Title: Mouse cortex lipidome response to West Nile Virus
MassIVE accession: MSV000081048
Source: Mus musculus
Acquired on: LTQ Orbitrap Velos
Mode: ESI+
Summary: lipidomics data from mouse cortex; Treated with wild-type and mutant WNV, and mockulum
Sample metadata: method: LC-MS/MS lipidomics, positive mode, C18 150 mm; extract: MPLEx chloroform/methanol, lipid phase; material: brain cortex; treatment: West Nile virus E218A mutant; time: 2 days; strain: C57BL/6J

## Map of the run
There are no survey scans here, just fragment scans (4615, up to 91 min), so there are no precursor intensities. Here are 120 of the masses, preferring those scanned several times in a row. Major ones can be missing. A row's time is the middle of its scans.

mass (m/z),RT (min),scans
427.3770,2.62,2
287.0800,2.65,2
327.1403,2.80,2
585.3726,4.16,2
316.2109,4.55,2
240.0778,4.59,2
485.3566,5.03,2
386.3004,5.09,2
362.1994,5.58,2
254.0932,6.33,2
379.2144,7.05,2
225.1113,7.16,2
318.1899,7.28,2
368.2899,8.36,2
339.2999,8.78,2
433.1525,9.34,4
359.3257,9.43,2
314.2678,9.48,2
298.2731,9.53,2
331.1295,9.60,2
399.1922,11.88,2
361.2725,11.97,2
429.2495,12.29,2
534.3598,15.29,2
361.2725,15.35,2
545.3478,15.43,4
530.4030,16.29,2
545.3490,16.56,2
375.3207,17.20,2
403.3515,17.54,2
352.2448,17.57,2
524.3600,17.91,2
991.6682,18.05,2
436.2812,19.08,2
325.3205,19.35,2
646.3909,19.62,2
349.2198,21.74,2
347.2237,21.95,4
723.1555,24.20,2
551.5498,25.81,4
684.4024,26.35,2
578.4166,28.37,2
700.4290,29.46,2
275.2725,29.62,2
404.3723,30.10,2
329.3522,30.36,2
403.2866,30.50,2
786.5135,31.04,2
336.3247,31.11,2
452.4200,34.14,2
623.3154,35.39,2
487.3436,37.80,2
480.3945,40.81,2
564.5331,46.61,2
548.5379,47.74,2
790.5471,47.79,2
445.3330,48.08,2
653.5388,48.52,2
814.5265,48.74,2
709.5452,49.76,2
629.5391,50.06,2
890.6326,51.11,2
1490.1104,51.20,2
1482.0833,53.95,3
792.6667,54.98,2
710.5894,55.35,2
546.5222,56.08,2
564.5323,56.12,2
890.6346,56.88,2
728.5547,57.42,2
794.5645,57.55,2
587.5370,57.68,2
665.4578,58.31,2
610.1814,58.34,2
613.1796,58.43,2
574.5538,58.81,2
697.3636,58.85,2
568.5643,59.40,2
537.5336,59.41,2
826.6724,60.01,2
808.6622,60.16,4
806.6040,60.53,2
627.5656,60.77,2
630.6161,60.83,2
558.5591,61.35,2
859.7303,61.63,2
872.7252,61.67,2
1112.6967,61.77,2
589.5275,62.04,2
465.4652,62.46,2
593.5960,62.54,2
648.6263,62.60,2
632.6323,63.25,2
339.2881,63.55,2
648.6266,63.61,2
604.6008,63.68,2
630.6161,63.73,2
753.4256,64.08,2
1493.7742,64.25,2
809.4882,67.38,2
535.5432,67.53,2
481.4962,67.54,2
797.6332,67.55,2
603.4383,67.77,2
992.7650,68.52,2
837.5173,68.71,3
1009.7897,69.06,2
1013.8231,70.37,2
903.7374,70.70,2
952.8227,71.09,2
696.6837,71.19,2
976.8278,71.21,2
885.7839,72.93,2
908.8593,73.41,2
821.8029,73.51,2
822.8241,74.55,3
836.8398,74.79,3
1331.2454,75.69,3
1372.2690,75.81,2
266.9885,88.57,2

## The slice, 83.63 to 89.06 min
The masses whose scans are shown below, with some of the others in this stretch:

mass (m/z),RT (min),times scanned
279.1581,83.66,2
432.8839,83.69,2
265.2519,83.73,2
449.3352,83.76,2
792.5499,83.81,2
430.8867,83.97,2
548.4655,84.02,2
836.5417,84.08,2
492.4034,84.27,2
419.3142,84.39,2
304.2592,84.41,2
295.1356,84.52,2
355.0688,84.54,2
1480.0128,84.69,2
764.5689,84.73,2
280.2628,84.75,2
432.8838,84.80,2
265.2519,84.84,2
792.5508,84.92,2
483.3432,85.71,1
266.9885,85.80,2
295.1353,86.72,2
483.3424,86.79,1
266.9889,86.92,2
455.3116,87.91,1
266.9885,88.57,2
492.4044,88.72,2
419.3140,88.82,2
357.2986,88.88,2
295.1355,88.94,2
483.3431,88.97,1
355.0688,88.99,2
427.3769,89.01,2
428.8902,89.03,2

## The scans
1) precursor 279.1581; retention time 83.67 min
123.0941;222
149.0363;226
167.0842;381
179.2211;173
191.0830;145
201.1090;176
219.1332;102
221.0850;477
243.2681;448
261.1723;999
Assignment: The ion is C16H23O4+. This scan alone may not settle the call. Some main peaks are unassigned, so the spectrum may be mixed.

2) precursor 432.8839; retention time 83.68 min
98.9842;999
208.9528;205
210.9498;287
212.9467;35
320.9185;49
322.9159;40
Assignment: Likely inorganic or metal-containing ion.

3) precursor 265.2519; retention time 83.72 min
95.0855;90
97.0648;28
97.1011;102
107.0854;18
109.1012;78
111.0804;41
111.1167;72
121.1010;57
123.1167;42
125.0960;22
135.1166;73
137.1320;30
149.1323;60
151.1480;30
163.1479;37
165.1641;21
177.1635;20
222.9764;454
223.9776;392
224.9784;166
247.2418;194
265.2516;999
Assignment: The ion is C18H33O+.

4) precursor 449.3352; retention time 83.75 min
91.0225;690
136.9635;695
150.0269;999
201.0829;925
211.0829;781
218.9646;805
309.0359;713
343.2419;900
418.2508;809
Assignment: Best ion formula, uncertain: C26H45N2O4+. This scan alone may not settle the call.

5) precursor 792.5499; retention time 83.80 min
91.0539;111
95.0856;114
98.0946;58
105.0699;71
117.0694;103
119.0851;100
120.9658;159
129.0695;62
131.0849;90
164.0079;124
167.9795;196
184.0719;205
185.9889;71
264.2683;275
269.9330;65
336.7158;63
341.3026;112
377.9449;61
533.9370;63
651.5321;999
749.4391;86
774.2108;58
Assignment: The ion is C45H79NO8P+.

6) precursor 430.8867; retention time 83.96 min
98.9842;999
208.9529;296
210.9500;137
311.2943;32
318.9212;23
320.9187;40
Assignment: Likely inorganic or metal-containing ion.

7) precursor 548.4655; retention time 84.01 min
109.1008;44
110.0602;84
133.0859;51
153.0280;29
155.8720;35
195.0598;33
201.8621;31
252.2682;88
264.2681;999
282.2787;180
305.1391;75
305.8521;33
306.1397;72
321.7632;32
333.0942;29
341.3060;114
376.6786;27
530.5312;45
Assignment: The ion is C34H62NO4+. This scan alone may not settle the call.
Assigned peaks: m/z 109.1008 C8H13+; m/z 110.0602 C6H8NO+; m/z 252.2682 C17H34N+; m/z 264.2681 C18H34N+; m/z 282.2787 C18H36NO+; m/z 341.3060 C21H41O3+

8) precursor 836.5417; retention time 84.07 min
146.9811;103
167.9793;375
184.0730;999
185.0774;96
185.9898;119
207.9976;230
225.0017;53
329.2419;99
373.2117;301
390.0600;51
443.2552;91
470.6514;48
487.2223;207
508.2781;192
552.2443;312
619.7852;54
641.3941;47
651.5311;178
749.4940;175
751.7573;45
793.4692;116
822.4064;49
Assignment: Best ion formula, uncertain: C46H79NO10P+.
Assigned peaks: m/z 184.0730 C5H15NO4P+; m/z 225.0017 C9H5O7+; m/z 373.2117 C19H34O5P+; m/z 443.2552 C23H40O6P+

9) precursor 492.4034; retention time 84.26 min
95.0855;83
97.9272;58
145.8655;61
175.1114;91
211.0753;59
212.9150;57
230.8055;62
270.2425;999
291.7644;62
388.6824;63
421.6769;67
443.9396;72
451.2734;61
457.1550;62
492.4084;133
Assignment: Best ion formula, uncertain: C30H54NO4+.
Assigned peaks: m/z 95.0855 C7H11+; m/z 175.1114 C12H15O+; m/z 270.2425 C16H32NO2+; m/z 492.4084 C30H54NO4+ precursor

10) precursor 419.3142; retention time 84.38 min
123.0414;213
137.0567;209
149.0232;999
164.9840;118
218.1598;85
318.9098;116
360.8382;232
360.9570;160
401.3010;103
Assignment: C26H43O4+; most likely C26H42O4 as [M+H]+. No structure assigned.

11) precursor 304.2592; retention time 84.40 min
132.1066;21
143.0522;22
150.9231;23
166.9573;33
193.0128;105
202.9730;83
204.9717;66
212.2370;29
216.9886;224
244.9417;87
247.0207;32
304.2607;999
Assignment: Best ion formula, uncertain: C18H35NNaO+. Another ion of the same compound would help confirm this.

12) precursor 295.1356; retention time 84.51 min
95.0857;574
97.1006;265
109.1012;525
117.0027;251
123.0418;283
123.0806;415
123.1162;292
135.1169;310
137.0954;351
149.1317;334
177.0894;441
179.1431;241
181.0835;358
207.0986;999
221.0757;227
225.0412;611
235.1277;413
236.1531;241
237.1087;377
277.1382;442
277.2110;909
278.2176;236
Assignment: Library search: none. No confident formula. Small ions: 149.1317 C11H17+, 135.1169 C10H15+, 123.1162 C9H15+, 123.0806 C8H11O+, 109.1012 C8H13+, 97.1006 C7H13+, 95.0857 C7H11+.

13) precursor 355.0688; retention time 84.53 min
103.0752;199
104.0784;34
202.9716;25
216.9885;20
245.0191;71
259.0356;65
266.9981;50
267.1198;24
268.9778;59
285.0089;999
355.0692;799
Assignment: Likely siloxane background ion.

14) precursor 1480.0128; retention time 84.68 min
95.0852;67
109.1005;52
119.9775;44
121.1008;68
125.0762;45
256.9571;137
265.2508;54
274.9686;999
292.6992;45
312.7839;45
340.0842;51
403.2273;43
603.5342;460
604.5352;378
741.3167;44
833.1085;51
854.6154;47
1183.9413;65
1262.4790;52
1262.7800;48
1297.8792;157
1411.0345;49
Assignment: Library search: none. No confident formula. Small ions: 121.1008 C9H13+, 109.1005 C8H13+, 95.0852 C7H11+.

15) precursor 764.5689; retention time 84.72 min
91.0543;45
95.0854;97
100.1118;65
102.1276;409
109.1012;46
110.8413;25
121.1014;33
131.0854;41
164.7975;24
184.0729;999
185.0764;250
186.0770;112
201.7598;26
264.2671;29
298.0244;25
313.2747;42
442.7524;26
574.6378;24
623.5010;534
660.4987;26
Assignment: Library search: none. No confident formula. Small ions: 102.1276 C6H16N+, 100.1118 C6H14N+, 95.0854 C7H11+.

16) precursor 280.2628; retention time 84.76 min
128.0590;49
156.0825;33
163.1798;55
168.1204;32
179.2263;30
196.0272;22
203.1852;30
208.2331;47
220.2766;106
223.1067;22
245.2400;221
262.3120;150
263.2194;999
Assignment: The ion is C18H34NO+. This scan alone may not settle the call. Some main peaks are unassigned, so the spectrum may be mixed.

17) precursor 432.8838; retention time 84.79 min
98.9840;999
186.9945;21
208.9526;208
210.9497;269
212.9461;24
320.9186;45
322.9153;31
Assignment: Likely inorganic or metal-containing ion.

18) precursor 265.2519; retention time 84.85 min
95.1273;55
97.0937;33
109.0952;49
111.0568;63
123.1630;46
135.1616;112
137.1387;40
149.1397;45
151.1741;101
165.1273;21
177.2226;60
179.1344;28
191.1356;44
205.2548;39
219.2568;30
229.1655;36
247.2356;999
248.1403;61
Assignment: The ion is C18H33O+. This scan alone may not settle the call. Some main peaks are unassigned, so the spectrum may be mixed.

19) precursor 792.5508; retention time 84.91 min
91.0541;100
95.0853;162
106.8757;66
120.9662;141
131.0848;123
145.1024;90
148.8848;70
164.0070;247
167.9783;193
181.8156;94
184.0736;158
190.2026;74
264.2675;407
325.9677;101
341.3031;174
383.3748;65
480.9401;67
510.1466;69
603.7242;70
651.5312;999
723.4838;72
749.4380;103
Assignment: The ion is C45H79NO8P+. This scan alone may not settle the call.

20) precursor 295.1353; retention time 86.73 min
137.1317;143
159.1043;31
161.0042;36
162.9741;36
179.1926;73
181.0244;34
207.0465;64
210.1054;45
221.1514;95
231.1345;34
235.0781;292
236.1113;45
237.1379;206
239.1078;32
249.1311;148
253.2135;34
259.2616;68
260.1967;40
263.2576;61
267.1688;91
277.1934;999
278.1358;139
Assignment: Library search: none. No confident formula. Losses from the precursor: CH2O2 to 249.1311. Small ions: 137.1317 C10H17+.

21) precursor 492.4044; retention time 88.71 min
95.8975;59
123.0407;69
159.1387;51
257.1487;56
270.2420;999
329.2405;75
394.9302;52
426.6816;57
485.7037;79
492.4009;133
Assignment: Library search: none. Tentative formulas, best first: C30H54NO4+, score 0.16.

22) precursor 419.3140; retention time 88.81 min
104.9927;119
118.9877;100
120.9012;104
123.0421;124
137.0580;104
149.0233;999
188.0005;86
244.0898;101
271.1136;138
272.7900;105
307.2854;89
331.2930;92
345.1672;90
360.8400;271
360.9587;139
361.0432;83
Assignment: Best ion formula, uncertain: C26H43O4+.

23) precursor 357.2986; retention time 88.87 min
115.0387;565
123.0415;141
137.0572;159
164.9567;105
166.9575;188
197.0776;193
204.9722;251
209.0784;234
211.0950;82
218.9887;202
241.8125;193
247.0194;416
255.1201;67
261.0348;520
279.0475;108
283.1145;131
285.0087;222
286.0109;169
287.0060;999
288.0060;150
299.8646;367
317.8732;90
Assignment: C21H41O4+; most likely C21H40O4 as [M+H]+. No structure assigned.

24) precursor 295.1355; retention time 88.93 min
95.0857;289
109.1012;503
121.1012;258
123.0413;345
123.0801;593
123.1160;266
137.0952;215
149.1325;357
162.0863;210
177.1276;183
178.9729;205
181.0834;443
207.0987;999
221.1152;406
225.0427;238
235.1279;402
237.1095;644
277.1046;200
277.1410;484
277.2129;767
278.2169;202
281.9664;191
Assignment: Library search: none. No confident formula. Small ions: 149.1325 C11H17+, 123.1160 C9H15+, 123.0801 C8H11O+, 121.1012 C9H13+, 109.1012 C8H13+, 95.0857 C7H11+.

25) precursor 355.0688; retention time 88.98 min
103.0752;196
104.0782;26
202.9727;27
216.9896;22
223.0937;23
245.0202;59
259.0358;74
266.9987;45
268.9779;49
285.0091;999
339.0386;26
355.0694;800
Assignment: Likely siloxane background ion.

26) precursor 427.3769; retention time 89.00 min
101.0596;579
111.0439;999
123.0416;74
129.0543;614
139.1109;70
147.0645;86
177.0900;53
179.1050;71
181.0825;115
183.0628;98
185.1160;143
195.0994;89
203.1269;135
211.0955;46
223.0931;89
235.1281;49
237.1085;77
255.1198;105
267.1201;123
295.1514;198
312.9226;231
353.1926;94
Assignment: C26H51O4+; most likely C26H50O4 as [M+H]+. No structure assigned. Class: Fatty Acyls.
Chance of each structure for C26H50O4 [M+H]+: bis(8-methylnonyl) hexanedioate, CC(C)CCCCCCCOC(=O)CCCCC(=O)OCCCCCCCC(C)C: 0.09; didecyl hexanedioate, CCCCCCCCCCOC(=O)CCCCC(=O)OCCCCCCCCCC: 0.06; none of these: 0.85
Assigned peaks: m/z 101.0596 C5H9O2+; m/z 111.0439 C6H7O2+; m/z 129.0543 C6H9O3+; m/z 139.1109 C9H15O+; m/z 147.0645 C6H11O4+; m/z 203.1269 C10H19O4+

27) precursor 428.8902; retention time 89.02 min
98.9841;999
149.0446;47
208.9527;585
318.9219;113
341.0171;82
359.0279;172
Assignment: Likely Tris(1,3-dichloro-2-propyl) phosphate, O=P(OC(CCl)CCl)(OC(CCl)CCl)OC(CCl)CCl or a close isomer (C9H15Cl6O4P, [M+H]+). Class: Organic phosphoric acids and derivatives.
Chance of each structure for C9H15Cl6O4P [M+H]+: Tris(1,3-dichloro-2-propyl) phosphate, O=P(OC(CCl)CCl)(OC(CCl)CCl)OC(CCl)CCl: 0.49; none of these: 0.51
Assigned peaks: m/z 208.9527 C3H8Cl2O4P+

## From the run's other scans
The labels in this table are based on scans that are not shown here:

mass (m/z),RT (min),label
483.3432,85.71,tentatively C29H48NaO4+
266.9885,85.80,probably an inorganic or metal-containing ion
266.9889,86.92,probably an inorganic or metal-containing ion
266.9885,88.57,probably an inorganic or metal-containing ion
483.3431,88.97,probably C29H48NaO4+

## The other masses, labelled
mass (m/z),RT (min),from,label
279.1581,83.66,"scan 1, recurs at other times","probably C16H23O4+ (the spectrum may be mixed) (perhaps background, or a peak's tail)"
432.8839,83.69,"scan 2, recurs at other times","probably an inorganic or metal-containing ion (perhaps background, or a peak's tail)"
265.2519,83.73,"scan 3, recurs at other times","probably C18H33O+ (perhaps background, or a peak's tail)"
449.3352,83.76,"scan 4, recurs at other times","tentatively C26H45N2O4+ (perhaps background, or a peak's tail)"
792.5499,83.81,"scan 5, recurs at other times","probably C45H79NO8P+ (perhaps background, or a peak's tail)"
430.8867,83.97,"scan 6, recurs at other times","probably an inorganic or metal-containing ion (perhaps background, or a peak's tail)"
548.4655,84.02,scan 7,probably C34H62NO4+
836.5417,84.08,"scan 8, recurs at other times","tentatively C46H79NO10P+ (perhaps background, or a peak's tail)"
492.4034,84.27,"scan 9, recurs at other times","tentatively C30H54NO4+ (perhaps background, or a peak's tail)"
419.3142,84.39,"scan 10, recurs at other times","probably C26H42O4 [M+H]+ (perhaps background, or a peak's tail)"
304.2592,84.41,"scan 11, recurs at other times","tentatively C18H35NNaO+ (perhaps background, or a peak's tail)"
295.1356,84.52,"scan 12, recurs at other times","unknown (perhaps background, or a peak's tail)"
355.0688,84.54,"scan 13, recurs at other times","probably a siloxane background ion (perhaps background, or a peak's tail)"
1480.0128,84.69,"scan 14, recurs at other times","unknown (perhaps background, or a peak's tail)"
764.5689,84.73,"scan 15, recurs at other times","unknown (perhaps background, or a peak's tail)"
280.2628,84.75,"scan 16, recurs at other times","probably C18H34NO+ (the spectrum may be mixed) (perhaps background, or a peak's tail)"
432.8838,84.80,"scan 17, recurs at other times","probably an inorganic or metal-containing ion (perhaps background, or a peak's tail)"
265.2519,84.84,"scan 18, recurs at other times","probably C18H33O+ (the spectrum may be mixed) (perhaps background, or a peak's tail)"
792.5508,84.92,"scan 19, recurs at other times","probably C45H79NO8P+ (perhaps background, or a peak's tail)"
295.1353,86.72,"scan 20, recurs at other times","unknown (perhaps background, or a peak's tail)"
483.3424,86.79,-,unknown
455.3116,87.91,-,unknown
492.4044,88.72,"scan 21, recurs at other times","unknown (perhaps background, or a peak's tail)"
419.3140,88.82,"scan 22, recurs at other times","tentatively C26H43O4+ (perhaps background, or a peak's tail)"
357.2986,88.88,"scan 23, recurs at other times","probably C21H40O4 [M+H]+ (perhaps background, or a peak's tail)"
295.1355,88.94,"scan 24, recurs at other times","unknown (perhaps background, or a peak's tail)"
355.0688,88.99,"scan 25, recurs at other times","probably a siloxane background ion (perhaps background, or a peak's tail)"
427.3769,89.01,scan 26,probably C26H50O4 [M+H]+
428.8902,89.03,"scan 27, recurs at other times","likely Tris(1,3-dichloro-2-propyl) phosphate or an isomer, C9H15Cl6O4P [M+H]+, usually a lab contaminant (perhaps background, or a peak's tail)"